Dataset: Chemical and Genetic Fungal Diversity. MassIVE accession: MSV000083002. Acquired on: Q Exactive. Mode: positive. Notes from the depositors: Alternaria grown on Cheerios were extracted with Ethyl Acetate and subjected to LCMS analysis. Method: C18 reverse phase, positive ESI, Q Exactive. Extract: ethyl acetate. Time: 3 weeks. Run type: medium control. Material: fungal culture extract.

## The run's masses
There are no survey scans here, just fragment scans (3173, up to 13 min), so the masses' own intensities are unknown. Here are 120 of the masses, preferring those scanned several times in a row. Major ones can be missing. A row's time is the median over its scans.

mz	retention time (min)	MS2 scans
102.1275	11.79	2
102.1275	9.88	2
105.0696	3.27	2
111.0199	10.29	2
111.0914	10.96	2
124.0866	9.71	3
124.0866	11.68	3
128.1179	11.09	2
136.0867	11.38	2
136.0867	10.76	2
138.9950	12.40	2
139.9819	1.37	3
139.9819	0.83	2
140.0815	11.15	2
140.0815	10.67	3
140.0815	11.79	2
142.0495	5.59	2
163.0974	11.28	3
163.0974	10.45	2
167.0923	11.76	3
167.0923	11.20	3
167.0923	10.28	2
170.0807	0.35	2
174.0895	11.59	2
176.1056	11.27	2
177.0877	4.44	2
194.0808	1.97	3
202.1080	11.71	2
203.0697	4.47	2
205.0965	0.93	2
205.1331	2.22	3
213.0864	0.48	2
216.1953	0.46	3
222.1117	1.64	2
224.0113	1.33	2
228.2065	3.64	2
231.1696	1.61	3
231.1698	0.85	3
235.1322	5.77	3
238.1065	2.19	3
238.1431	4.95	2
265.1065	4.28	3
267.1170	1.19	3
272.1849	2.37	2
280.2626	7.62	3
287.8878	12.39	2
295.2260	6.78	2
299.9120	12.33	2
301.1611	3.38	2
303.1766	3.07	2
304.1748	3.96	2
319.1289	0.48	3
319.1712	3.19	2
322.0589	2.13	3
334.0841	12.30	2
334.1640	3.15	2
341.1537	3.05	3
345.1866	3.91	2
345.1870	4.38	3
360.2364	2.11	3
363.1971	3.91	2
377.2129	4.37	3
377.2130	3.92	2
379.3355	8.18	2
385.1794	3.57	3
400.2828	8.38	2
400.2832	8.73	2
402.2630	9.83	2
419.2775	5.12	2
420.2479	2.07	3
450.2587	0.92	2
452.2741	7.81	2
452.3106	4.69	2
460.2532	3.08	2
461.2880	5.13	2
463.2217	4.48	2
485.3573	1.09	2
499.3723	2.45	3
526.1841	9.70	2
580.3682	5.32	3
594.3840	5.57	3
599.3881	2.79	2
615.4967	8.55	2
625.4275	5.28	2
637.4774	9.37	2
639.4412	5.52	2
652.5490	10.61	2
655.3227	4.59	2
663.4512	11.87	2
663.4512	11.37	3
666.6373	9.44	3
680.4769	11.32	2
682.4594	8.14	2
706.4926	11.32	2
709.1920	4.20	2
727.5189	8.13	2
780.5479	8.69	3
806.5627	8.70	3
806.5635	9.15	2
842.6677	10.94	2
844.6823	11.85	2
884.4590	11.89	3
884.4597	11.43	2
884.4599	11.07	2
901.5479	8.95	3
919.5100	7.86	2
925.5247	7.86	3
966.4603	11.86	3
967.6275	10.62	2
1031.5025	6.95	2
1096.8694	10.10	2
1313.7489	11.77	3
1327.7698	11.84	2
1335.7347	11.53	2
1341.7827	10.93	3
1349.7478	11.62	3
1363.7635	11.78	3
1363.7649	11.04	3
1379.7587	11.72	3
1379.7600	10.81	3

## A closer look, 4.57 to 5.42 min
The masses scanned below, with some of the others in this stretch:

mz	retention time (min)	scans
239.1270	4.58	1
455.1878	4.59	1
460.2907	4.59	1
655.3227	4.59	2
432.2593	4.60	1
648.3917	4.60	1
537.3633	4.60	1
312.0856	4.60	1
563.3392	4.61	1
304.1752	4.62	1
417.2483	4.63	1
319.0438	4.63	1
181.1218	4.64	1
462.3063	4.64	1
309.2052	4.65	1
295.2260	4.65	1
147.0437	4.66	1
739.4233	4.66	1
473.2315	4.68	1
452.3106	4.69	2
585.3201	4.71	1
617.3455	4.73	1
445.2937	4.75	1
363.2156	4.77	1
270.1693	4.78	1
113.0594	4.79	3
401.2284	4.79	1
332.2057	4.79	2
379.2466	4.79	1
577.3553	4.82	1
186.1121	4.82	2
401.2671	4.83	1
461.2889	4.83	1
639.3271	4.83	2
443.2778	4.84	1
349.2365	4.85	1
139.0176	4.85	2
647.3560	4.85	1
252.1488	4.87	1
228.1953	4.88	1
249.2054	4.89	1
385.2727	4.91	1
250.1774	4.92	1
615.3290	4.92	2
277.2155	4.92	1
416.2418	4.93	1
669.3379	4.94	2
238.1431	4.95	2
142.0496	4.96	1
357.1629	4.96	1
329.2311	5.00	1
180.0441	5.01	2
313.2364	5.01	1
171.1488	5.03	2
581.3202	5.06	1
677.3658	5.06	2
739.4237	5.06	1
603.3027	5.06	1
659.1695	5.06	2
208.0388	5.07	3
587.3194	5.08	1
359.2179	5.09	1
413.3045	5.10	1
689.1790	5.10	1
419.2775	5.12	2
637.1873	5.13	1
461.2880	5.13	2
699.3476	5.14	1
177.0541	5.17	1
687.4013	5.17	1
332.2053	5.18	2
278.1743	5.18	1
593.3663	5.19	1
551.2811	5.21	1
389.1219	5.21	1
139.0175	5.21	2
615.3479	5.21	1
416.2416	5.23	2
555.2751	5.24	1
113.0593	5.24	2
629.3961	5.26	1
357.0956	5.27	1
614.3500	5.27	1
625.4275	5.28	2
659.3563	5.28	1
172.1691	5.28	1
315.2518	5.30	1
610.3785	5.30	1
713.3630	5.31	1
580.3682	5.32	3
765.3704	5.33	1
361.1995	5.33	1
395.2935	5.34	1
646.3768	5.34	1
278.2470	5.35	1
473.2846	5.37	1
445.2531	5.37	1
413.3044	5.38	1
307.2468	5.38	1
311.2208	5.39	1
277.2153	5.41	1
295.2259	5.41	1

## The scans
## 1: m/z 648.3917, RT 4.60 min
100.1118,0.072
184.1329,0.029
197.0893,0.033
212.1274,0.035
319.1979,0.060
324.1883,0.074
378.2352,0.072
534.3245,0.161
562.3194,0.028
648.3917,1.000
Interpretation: Likely formula C31H55N5O8 ([M+Na]+, ion C31H55N5NaO8+). Estimated probability 0.98. Likely class: Peptidomimetics.
Fragment ions:
648.3917 = precursor
562.3194 = C26H45N5NaO7+ (loss of C5H10O)
534.3245 = C25H45N5NaO6+
378.2352 = C18H33N3NaO4+
324.1883 = C14H27N3NaO4+
212.1274 = C11H18NO3+
197.0893 = C7H14N2NaO3+
184.1329 = C10H18NO2+
100.1118 = C6H14N+

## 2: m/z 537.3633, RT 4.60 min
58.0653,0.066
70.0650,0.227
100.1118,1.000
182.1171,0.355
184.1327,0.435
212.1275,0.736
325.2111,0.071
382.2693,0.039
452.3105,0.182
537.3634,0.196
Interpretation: Likely formula C28H48N4O6 ([M+H]+, ion C28H49N4O6+). Estimated probability 0.93. Likely class: Peptidomimetics.
Fragment ions:
537.3634 = precursor
452.3105 = C24H42N3O5+ (loss of C4H7NO)
325.2111 = C17H29N2O4+
212.1275 = C11H18NO3+
184.1327 = C10H18NO2+
182.1171 = C10H16NO2+
100.1118 = C6H14N+
70.0650 = C4H8N+
58.0653 = C3H8N+

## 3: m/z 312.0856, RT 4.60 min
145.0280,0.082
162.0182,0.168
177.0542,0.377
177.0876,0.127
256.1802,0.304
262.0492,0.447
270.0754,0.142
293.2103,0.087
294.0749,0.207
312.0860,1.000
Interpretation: Tentative composition C17H14NO5+. Estimated probability 0.88.
Fragment ions:
312.0860 = precursor
294.0749 = C17H12NO4+ (loss of H2O)
270.0754 = C15H12NO4+ (loss of C2H2O)
177.0542 = C10H9O3+
145.0280 = C9H5O2+

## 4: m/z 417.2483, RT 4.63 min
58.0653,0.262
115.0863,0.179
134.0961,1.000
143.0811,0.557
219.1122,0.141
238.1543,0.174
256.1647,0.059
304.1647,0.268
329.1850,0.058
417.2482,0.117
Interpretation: Likely formula C22H32N4O4 ([M+H]+, ion C22H33N4O4+). Estimated probability 1.00.
Structure candidates for C22H32N4O4 [M+H]+, most likely first:
0.14 CC(C)CC1N=C(O)C(C)N(C)C(=O)CN=C(O)C(Cc2ccccc2)N(C)C1=O
0.03 CC(C)CC1NC(=O)C(Cc2ccccc2)N(C)C(=O)CNC(=O)C(C)N(C)C1=O (in silico)
0.83 not listed
Fragment ions:
417.2482 = precursor
329.1850 = C19H25N2O3+ (loss of C3H8N2O)
304.1647 = C16H22N3O3+
256.1647 = C12H22N3O3+
238.1543 = C12H20N3O2+
219.1122 = C12H15N2O2+
143.0811 = C6H11N2O2+
134.0961 = C9H12N+
115.0863 = C5H11N2O+
58.0653 = C3H8N+

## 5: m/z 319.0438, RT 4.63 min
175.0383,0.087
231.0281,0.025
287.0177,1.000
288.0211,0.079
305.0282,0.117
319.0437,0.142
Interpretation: The ion is C15H11O8+. Estimated probability 1.00.
Fragment ions:
319.0437 = precursor
305.0282 = C14H9O8+ (loss of CH2)
175.0383 = C10H7O3+

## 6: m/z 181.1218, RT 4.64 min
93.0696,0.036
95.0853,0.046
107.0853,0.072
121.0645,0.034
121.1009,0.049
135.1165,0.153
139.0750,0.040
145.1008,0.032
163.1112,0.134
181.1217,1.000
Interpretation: [M+H]+, C11H16O2, CC1(C)CCCC2(C)OC(=O)C=C12, Dihydroactinidiolide [level 2]. Belongs to Organoheterocyclic compounds > Benzofurans.
Fragment ions:
181.1217 = precursor
163.1112 = C11H15O+ (loss of H2O)
145.1008 = C11H13+ (loss of 2 H2O)
139.0750 = C8H11O2+ (loss of C3H6)
135.1165 = C10H15+ (loss of CH2O2)
121.1009 = C9H13+ (loss of C2H4O2)
121.0645 = C8H9O+ (loss of C3H8O)
107.0853 = C8H11+ (loss of C3H6O2)
95.0853 = C7H11+ (loss of C4H6O2)
93.0696 = C7H9+ (loss of C4H8O2)

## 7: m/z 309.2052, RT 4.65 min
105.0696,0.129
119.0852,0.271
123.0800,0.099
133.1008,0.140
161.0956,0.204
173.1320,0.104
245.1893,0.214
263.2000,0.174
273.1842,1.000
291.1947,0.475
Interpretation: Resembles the [M+H-H2O]+ spectrum of FA 18:2;O3 (m/z 311.2217); the precursor differs by -H2. Ion formula C18H29O4+. The link is tentative.
Fragment ions:
291.1947 = C18H27O3+ (loss of H2O)
273.1842 = C18H25O2+ (loss of 2 H2O)
173.1320 = C13H17+
161.0956 = C11H13O+
133.1008 = C10H13+
123.0800 = C8H11O+
119.0852 = C9H11+
105.0696 = C8H9+

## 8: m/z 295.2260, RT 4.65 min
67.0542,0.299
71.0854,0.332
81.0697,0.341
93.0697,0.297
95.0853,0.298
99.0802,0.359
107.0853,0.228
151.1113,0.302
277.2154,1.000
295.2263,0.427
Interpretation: The ion is C18H31O3+. Estimated probability 1.00.
Fragment ions:
295.2263 = precursor
277.2154 = C18H29O2+ (loss of H2O)
151.1113 = C10H15O+
107.0853 = C8H11+
99.0802 = C6H11O+
95.0853 = C7H11+
93.0697 = C7H9+
81.0697 = C6H9+
71.0854 = C5H11+
67.0542 = C5H7+

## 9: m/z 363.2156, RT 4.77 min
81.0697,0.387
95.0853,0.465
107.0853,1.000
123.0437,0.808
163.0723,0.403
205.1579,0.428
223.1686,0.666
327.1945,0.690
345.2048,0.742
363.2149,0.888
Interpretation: The ion is C21H31O5+. Estimated probability 1.00. Likely class: Prenol lipids.
Fragment ions:
363.2149 = precursor
345.2048 = C21H29O4+ (loss of H2O)
327.1945 = C21H27O3+ (loss of 2 H2O)
223.1686 = C14H23O2+
205.1579 = C14H21O+
123.0437 = C7H7O2+
107.0853 = C8H11+
95.0853 = C7H11+
81.0697 = C6H9+

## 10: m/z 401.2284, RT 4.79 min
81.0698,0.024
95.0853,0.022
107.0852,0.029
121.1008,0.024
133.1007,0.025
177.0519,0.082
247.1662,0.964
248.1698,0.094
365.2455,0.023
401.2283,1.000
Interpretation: Likely formula C22H34O5 ([M+Na]+, ion C22H34NaO5+). Estimated probability 0.97. Likely class: Prenol lipids.
Structure candidates for C22H34O5 [M+Na]+, most likely first:
0.09 Tricycloalternarene 7b, COC1CCC2=C(CC3C(C(C)CCC(O)C(C)(C)O)=CCC3(C)O2)C1=O
0.07 Tricycloalternarene 7a, COC1CCC(=O)C2=C1OC1(C)CC=C(C(C)CCC(O)C(C)(C)O)C1C2
0.84 not listed
Fragment ions:
401.2283 = precursor
247.1662 = C14H24NaO2+
177.0519 = C8H10NaO3+

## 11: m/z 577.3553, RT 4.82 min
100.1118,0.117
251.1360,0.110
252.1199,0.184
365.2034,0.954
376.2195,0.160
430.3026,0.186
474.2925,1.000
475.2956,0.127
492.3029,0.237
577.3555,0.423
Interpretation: Likely formula C28H50N4O7 ([M+Na]+, ion C28H50N4NaO7+). Estimated probability 0.94.
Fragment ions:
577.3555 = precursor
492.3029 = C24H43N3NaO6+ (loss of C4H7NO)
474.2925 = C24H41N3NaO5+
430.3026 = C23H41N3NaO3+
376.2195 = C18H31N3NaO4+
252.1199 = C11H19NNaO4+
251.1360 = C11H20N2NaO3+
100.1118 = C6H14N+

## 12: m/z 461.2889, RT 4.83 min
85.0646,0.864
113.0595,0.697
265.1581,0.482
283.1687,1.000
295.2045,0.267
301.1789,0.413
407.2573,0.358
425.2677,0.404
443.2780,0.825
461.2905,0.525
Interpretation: The ion is C27H41O6+. Estimated probability 1.00.
Fragment ions:
461.2905 = precursor
443.2780 = C27H39O5+ (loss of H2O)
425.2677 = C27H37O4+ (loss of 2 H2O)
407.2573 = C27H35O3+ (loss of 3 H2O)
301.1789 = C19H25O3+
295.2045 = C21H27O+
283.1687 = C19H23O2+
113.0595 = C6H9O2+
85.0646 = C5H9O+

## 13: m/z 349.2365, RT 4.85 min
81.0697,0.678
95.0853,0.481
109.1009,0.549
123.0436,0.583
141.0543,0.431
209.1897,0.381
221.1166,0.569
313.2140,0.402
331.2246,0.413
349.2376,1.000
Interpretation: Precursor ion composition C21H33O4+; no structure assigned.
Fragment ions:
349.2376 = precursor
331.2246 = C21H31O3+ (loss of H2O)
221.1166 = C13H17O3+
209.1897 = C14H25O+
141.0543 = C7H9O3+
123.0436 = C7H7O2+
109.1009 = C8H13+
95.0853 = C7H11+
81.0697 = C6H9+

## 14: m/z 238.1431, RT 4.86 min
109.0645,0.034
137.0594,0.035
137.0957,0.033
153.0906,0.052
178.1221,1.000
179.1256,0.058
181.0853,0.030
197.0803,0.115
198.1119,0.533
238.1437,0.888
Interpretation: Tentative composition C13H20NO3+. Estimated probability 0.62.
Fragment ions:
238.1437 = precursor
198.1119 = C10H16NO3+ (loss of C3H4)
178.1221 = C11H16NO+ (loss of C2H4O2)
153.0906 = C9H13O2+ (loss of C4H7NO)

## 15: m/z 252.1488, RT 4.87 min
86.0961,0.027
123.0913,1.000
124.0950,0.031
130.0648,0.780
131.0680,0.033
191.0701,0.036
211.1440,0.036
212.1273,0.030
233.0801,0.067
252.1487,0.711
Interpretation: Likely formula C16H17N3 ([M+H]+, ion C16H18N3+). Estimated probability 0.97.
Fragment ions:
252.1487 = precursor
130.0648 = C9H8N+
123.0913 = C7H11N2+

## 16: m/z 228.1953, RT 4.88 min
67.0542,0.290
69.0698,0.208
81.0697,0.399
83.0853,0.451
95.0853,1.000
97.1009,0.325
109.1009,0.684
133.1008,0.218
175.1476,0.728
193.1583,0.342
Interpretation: The ion is C13H26NO2+. Estimated probability 1.00. Likely class: Fatty Acyls.
Fragment ions:
193.1583 = C13H21O+ (loss of H2O + NH3)
175.1476 = C13H19+ (loss of 2 H2O + NH3)
133.1008 = C10H13+
109.1009 = C8H13+
97.1009 = C7H13+
95.0853 = C7H11+
83.0853 = C6H11+
81.0697 = C6H9+
69.0698 = C5H9+
67.0542 = C5H7+

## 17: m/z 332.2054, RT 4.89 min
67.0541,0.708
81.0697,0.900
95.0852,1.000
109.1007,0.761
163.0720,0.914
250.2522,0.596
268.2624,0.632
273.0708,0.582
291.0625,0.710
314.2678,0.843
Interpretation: Tentative composition C16H30NO6+. A better scan would help confirm this. Estimated probability 0.77.
Fragment ions:
109.1007 = C8H13+
95.0852 = C7H11+
81.0697 = C6H9+
67.0541 = C5H7+

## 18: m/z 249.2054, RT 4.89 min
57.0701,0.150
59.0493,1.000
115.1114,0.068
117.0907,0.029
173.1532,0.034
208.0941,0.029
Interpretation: Likely formula C13H28O4 ([M+H]+, ion C13H29O4+). Estimated probability 0.99.
Structure candidates for C13H28O4 [M+H]+, most likely first:
0.11 Tri(propylene glycol) butyl ether, CCCCOCC(C)OCC(C)OCC(C)O
0.04 2-[2-(2-butoxypropoxy)propoxy]propan-1-ol, CCCCOC(C)COC(C)COC(C)CO
0.03 3-[3-(3-butoxypropoxy)propoxy]propan-1-ol, CCCCOCCCOCCCOCCCO
0.82 not listed
Fragment ions:
115.1114 = C7H15O+
59.0493 = C3H7O+
57.0701 = C4H9+

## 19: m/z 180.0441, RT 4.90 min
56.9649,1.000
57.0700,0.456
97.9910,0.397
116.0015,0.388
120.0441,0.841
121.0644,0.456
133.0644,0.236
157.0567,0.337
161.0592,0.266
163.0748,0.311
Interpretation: Probably not a sample metabolite as such: calcium adduct ion, CaC6H10N3O+. A better scan would help confirm this. Estimated probability 0.88.

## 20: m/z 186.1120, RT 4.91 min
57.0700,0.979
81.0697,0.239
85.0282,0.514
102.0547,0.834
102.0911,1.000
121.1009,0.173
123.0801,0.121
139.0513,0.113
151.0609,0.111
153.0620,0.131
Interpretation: Likely formula C9H15NO3 ([M+H]+, ion C9H16NO3+). Estimated probability 0.81.
Structure candidates for C9H15NO3 [M+H]+, most likely first:
0.07 CC(=O)CC(=O)NC(=O)CC(C)C (in silico)
0.06 2-methyl-N-(3-oxobutanoyl)butanamide, CCC(C)C(=O)NC(=O)CC(C)=O
0.04 N-(3-oxobutanoyl)pentanamide, CCCCC(=O)NC(=O)CC(C)=O
0.83 not listed
Fragment ions:
123.0801 = C8H11O+ (loss of CH5NO2)
102.0911 = C5H12NO+ (loss of C4H4O2)
102.0547 = C4H8NO2+ (loss of C5H8O)
85.0282 = C4H5O2+
81.0697 = C6H9+
57.0700 = C4H9+

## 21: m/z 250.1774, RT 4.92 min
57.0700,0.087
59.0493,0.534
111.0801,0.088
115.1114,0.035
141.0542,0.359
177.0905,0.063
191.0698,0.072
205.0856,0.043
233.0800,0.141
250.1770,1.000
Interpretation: [M+Na]+ of C13H25NO2; a weak lead is 13-aminotridec-8-enoic acid, NCCCCC=CCCCCCCC(=O)O or something close to it. Another ion of the same compound would help confirm this. Estimated probability 0.58.
Fragment ions:
250.1770 = precursor
115.1114 = C7H15O+
111.0801 = C7H11O+
59.0493 = C3H7O+
57.0700 = C4H9+

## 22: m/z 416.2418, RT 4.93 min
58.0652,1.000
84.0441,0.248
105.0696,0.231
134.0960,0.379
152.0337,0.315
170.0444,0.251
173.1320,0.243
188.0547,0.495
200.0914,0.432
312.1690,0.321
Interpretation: Likely formula C24H33NO5 ([M+H]+, ion C24H34NO5+). A better scan would help confirm this. Estimated probability 0.91.
Fragment ions:
200.0914 = C9H14NO4+
188.0547 = C7H10NO5+
173.1320 = C13H17+
170.0444 = C7H8NO4+
152.0337 = C7H6NO3+
134.0960 = C9H12N+
105.0696 = C8H9+
84.0441 = C4H6NO+
58.0652 = C3H8N+

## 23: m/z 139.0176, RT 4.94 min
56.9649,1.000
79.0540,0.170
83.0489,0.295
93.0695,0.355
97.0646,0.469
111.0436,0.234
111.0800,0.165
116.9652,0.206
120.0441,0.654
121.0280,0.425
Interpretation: Probably not a sample metabolite as such: calcium adduct ion, CaC4H7N2O+. A better scan would help confirm this. Estimated probability 0.77.

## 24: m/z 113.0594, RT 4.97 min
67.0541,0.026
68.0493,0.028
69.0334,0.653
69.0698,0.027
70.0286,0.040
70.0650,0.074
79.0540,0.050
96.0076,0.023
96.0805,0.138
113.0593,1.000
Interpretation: Fragments with one fitting formula: 79.0540 C6H7+, 70.0286 C3H4NO+, 69.0334 C4H5O+.

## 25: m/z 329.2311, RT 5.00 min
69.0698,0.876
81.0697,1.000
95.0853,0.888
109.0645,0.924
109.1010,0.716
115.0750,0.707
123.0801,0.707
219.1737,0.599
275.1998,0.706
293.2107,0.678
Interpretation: The ion is C18H33O5+. Estimated probability 1.00.
Fragment ions:
293.2107 = C18H29O3+ (loss of 2 H2O)
275.1998 = C18H27O2+ (loss of 3 H2O)
219.1737 = C15H23O+
123.0801 = C8H11O+
115.0750 = C6H11O2+
109.1010 = C8H13+
109.0645 = C7H9O+
95.0853 = C7H11+
81.0697 = C6H9+
69.0698 = C5H9+

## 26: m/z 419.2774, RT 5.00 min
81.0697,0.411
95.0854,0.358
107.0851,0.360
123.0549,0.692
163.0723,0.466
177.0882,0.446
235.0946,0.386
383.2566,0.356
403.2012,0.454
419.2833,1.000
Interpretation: Losses from the precursor: 2 H2O to 383.2566. Fragments with one fitting formula: 123.0549 C6H7N2O+, 107.0851 C8H11+, 95.0854 C7H11+, 81.0697 C6H9+.

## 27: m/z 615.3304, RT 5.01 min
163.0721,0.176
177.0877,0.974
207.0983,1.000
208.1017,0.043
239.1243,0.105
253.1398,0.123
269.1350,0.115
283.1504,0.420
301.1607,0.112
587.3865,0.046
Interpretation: Not annotated.

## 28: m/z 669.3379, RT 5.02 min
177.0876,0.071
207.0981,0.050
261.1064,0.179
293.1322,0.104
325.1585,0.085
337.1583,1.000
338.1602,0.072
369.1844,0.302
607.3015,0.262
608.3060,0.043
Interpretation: No annotation.

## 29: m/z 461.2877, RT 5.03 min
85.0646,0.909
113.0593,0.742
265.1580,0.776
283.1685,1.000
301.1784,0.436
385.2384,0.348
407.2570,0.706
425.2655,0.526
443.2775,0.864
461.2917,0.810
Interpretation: Losses from the precursor: H2O to 443.2775, 3 H2O to 407.2570. Fragments with one fitting formula: 113.0593 C6H9O2+, 85.0646 C5H9O+.

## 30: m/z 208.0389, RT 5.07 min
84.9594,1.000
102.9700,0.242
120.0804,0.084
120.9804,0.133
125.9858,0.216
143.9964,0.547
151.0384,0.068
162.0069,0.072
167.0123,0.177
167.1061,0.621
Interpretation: Probably not a sample metabolite as such: calcium adduct ion, CaC7H10N3O2+. Estimated probability 0.53.

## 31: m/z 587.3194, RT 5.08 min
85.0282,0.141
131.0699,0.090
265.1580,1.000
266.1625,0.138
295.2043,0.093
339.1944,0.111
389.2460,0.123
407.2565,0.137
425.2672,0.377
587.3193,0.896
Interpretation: The ion is C33H47O9+. Estimated probability 0.98.
Fragment ions:
587.3193 = precursor
425.2672 = C27H37O4+
407.2565 = C27H35O3+
389.2460 = C27H33O2+
339.1944 = C22H27O3+
295.2043 = C21H27O+
265.1580 = C19H21O+
131.0699 = C6H11O3+
85.0282 = C4H5O2+

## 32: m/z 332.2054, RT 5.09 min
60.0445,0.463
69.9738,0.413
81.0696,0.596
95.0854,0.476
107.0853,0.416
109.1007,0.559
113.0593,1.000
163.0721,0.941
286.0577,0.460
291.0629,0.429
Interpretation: Tentative composition C16H30NO6+. A better scan would help confirm this. Estimated probability 0.82.
Fragment ions:
113.0593 = C6H9O2+
109.1007 = C8H13+
107.0853 = C8H11+
95.0854 = C7H11+
81.0696 = C6H9+

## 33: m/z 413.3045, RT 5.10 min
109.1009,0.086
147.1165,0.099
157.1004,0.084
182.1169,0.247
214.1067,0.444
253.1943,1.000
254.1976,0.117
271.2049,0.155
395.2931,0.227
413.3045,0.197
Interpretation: Likely formula C27H40O3 ([M+H]+, ion C27H41O3+). Estimated probability 0.78.
Fragment ions:
413.3045 = precursor
395.2931 = C27H39O2+ (loss of H2O)
271.2049 = C19H27O+
253.1943 = C19H25+
157.1004 = C12H13+
147.1165 = C11H15+
109.1009 = C8H13+

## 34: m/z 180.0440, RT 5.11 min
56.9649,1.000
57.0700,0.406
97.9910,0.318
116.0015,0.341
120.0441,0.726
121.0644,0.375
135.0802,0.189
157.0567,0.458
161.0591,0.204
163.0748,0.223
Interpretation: Fragments with one fitting formula: 57.0700 C4H9+.

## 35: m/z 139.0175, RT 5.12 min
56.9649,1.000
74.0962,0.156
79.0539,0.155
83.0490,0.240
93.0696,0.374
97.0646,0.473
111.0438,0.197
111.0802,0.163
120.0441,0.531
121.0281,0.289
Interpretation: Probably not a sample metabolite as such: calcium adduct ion, CaC4H7N2O+. A better scan would help confirm this. Estimated probability 0.77.

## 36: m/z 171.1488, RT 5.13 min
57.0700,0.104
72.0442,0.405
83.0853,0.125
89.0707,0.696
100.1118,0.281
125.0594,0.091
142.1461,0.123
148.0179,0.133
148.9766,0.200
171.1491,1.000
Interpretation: Likely formula C9H18N2O ([M+H]+, ion C9H19N2O+). Estimated probability 0.86.
Fragment ions:
171.1491 = precursor
100.1118 = C6H14N+ (loss of C3H5NO)
89.0707 = C3H9N2O+ (loss of C6H10)
83.0853 = C6H11+ (loss of C3H8N2O)
72.0442 = C3H6NO+ (loss of C6H13N)
57.0700 = C4H9+

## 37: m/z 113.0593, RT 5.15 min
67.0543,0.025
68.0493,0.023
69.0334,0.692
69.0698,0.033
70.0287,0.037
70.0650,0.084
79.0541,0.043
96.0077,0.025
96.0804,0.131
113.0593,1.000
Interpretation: Fragments with one fitting formula: 79.0541 C6H7+, 70.0287 C3H4NO+, 69.0334 C4H5O+.

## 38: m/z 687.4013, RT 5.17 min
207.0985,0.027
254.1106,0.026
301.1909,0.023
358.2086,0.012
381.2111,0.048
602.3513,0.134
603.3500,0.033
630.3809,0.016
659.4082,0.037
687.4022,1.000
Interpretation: Losses from the precursor: CO to 659.4082.

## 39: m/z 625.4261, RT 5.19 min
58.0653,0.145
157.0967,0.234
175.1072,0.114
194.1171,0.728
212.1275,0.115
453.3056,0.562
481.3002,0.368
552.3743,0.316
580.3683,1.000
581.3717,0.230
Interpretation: Likely formula C31H53N5O7 ([M+NH4]+, ion C31H57N6O7+). Estimated probability 0.77.
Structure candidates for C31H53N5O7 [M+NH4]+, most likely first:
0.19 CCC(C)C1NC(=O)C2CCCN2C(=O)C(C(C)CC)OC(=O)CCNC(=O)C(C)N(C)C(=O)C(C(C)CC)N(C)C1=O
0.81 not listed
Fragment ions:
580.3683 = C29H50N5O7+ (loss of C2H7N)
552.3743 = C28H50N5O6+ (loss of C3H7NO)
481.3002 = C24H41N4O6+
453.3056 = C23H41N4O5+
212.1275 = C11H18NO3+
194.1171 = C11H16NO2+
175.1072 = C7H15N2O3+
157.0967 = C7H13N2O2+
58.0653 = C3H8N+

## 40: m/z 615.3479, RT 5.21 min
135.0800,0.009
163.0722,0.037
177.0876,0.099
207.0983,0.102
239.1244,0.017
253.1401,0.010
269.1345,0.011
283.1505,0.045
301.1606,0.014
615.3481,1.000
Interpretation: Likely formula C33H52O9 ([M+Na]+, ion C33H52NaO9+). Estimated probability 0.92. Likely class: Steroids and steroid derivatives. Another ion of the same compound would help confirm this.
Fragment ions:
615.3481 = precursor
301.1606 = C13H26NaO6+
283.1505 = C13H24NaO5+
269.1345 = C12H22NaO5+
253.1401 = C12H22NaO4+
239.1244 = C11H20NaO4+
207.0983 = C10H16NaO3+
177.0876 = C9H14NaO2+
163.0722 = C8H12NaO2+
135.0800 = C9H11O+

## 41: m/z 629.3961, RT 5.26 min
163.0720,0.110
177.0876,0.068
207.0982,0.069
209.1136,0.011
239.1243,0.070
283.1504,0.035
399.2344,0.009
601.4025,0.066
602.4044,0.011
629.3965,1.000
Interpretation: Likely formula C31H54N6O6 ([M+Na]+, ion C31H54N6NaO6+). Another ion of the same compound would help confirm this. Estimated probability 0.91.
Fragment ions:
629.3965 = precursor
601.4025 = C30H54N6NaO5+ (loss of CO)

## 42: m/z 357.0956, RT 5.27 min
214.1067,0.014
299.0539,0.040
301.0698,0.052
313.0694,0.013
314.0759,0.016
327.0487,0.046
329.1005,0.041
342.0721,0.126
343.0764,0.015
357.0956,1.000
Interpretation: The ion is C19H17O7+. Estimated probability 1.00.
Fragment ions:
357.0956 = precursor
342.0721 = C18H14O7+•
329.1005 = C18H17O6+ (loss of CO)
327.0487 = C17H11O7+ (loss of C2H6)
313.0694 = C17H13O6+ (loss of C2H4O)
301.0698 = C16H13O6+ (loss of C3H4O)
299.0539 = C16H11O6+ (loss of C3H6O)

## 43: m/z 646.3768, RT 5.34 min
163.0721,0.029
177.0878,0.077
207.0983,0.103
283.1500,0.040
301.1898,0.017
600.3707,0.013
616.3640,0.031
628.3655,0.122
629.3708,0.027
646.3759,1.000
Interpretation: Likely formula C31H53N5O8 ([M+Na]+, ion C31H53N5NaO8+). Estimated probability 0.98. Likely class: Peptidomimetics.
Fragment ions:
646.3759 = precursor
628.3655 = C31H51N5NaO7+ (loss of H2O)
600.3707 = C30H51N5NaO6+ (loss of CH2O2)
301.1898 = C18H25N2O2+
207.0983 = C10H16NaO3+
177.0878 = C9H14NaO2+
163.0721 = C8H12NaO2+

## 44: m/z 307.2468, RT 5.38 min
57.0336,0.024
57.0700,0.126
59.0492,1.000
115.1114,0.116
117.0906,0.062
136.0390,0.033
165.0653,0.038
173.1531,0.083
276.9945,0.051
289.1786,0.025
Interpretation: Likely formula C16H34O5 ([M+H]+, ion C16H35O5+). Estimated probability 0.97.
Fragment ions:
173.1531 = C10H21O2+
117.0906 = C6H13O2+
115.1114 = C7H15O+
59.0492 = C3H7O+
57.0700 = C4H9+

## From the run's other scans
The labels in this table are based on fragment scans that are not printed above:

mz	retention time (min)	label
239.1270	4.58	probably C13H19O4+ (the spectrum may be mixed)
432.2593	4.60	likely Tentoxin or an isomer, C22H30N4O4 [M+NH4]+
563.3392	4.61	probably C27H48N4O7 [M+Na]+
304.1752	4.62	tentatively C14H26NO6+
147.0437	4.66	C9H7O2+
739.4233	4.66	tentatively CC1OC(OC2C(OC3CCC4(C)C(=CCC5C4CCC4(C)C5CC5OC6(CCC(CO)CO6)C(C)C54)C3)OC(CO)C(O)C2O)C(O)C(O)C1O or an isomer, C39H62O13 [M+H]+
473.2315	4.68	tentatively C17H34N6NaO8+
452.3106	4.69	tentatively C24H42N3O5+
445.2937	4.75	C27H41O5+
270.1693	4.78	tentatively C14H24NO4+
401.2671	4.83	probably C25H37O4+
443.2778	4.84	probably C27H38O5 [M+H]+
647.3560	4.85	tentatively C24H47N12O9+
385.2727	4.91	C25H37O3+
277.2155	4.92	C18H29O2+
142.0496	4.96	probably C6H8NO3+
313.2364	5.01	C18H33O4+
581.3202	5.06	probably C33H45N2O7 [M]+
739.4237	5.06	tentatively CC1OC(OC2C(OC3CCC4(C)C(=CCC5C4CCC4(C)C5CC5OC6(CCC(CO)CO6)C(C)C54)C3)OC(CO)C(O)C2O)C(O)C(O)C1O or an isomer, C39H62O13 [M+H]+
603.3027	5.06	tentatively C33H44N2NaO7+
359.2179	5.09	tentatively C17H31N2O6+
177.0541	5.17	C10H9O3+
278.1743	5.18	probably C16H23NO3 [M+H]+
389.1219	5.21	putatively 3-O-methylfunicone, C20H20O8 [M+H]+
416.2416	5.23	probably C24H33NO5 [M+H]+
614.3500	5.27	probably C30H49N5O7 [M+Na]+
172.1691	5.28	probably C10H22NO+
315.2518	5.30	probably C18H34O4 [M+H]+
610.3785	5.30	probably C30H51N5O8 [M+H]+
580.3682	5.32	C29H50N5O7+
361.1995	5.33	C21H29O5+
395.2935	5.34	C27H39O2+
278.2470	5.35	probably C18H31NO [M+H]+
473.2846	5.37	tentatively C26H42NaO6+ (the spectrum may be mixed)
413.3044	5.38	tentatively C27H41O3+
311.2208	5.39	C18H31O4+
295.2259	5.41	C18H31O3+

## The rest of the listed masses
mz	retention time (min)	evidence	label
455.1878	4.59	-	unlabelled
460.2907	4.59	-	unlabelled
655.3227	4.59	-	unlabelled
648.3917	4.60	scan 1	probably C31H55N5O8 [M+Na]+
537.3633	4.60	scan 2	probably C28H48N4O6 [M+H]+
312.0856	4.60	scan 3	tentatively C17H14NO5+
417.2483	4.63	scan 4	probably C22H32N4O4 [M+H]+
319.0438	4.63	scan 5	C15H11O8+
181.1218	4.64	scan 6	putatively Dihydroactinidiolide, C11H16O2 [M+H]+
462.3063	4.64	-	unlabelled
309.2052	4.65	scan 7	C18H29O4+
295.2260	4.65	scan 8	C18H31O3+
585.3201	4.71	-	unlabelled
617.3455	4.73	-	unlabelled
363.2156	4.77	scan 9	C21H31O5+
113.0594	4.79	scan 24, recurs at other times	unlabelled (perhaps background, or a peak's tail)
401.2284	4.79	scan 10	probably C22H34O5 [M+Na]+
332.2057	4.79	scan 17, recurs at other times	tentatively C16H30NO6+ (perhaps background, or a peak's tail)
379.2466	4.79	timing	probably [M+H]+ of the molecule that gives 401.2284 (C22H34O5)
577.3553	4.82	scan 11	probably C28H50N4O7 [M+Na]+
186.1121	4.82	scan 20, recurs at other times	probably C9H15NO3 [M+H]+ (perhaps background, or a peak's tail)
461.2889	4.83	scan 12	C27H41O6+
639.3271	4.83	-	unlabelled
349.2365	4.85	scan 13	C21H33O4+
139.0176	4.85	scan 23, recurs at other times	probably a calcium adduct ion (perhaps background, or a peak's tail)
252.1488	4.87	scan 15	probably C16H17N3 [M+H]+
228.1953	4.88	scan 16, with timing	probably [M+H]+ of the molecule that gives 250.1774 (tentatively 13-aminotridec-8-enoic acid or an isomer)
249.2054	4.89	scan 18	probably C13H28O4 [M+H]+
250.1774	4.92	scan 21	tentatively 13-aminotridec-8-enoic acid or an isomer, C13H25NO2 [M+Na]+
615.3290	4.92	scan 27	unlabelled
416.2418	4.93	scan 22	probably C24H33NO5 [M+H]+
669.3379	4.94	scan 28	unlabelled
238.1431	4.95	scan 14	tentatively C13H20NO3+
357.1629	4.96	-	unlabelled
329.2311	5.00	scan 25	C18H33O5+
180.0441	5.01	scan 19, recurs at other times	probably a calcium adduct ion (perhaps background, or a peak's tail)
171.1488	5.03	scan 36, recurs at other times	probably C9H18N2O [M+H]+ (perhaps background, or a peak's tail)
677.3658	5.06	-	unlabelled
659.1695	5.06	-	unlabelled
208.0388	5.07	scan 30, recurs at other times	probably a calcium adduct ion (perhaps background, or a peak's tail)
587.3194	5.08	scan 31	C33H47O9+
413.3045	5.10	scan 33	probably C27H40O3 [M+H]+
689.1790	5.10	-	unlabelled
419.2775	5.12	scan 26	unlabelled
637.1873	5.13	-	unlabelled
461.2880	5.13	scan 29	unlabelled
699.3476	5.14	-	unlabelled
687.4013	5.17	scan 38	unlabelled
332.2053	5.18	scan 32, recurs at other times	tentatively C16H30NO6+ (perhaps background, or a peak's tail)
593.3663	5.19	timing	probably [M+H]+ of the molecule that gives 615.3479 (C33H52O9)
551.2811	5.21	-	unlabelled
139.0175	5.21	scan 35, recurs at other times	probably a calcium adduct ion (perhaps background, or a peak's tail)
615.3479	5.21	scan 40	probably C33H52O9 [M+Na]+
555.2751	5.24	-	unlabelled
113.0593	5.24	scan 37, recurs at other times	unlabelled (perhaps background, or a peak's tail)
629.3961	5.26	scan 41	probably C31H54N6O6 [M+Na]+
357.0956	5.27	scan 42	C19H17O7+
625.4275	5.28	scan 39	probably C31H53N5O7 [M+NH4]+
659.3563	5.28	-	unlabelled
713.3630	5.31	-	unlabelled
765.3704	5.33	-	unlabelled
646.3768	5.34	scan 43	probably C31H53N5O8 [M+Na]+
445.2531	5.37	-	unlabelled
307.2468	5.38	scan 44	probably C16H34O5 [M+H]+
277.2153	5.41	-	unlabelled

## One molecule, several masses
- At 4.79 min, 2 masses probably come from one molecule, C22H34O5: 401.2284 [M+Na]+ and 379.2466 [M+H]+.
- At 4.92 min, 2 masses probably come from one molecule, tentatively 13-aminotridec-8-enoic acid or an isomer (C13H25NO2): 250.1774 [M+Na]+ and 228.1953 [M+H]+.
- At 5.21 min, 2 masses probably come from one molecule, C33H52O9: 615.3479 [M+Na]+ and 593.3663 [M+H]+.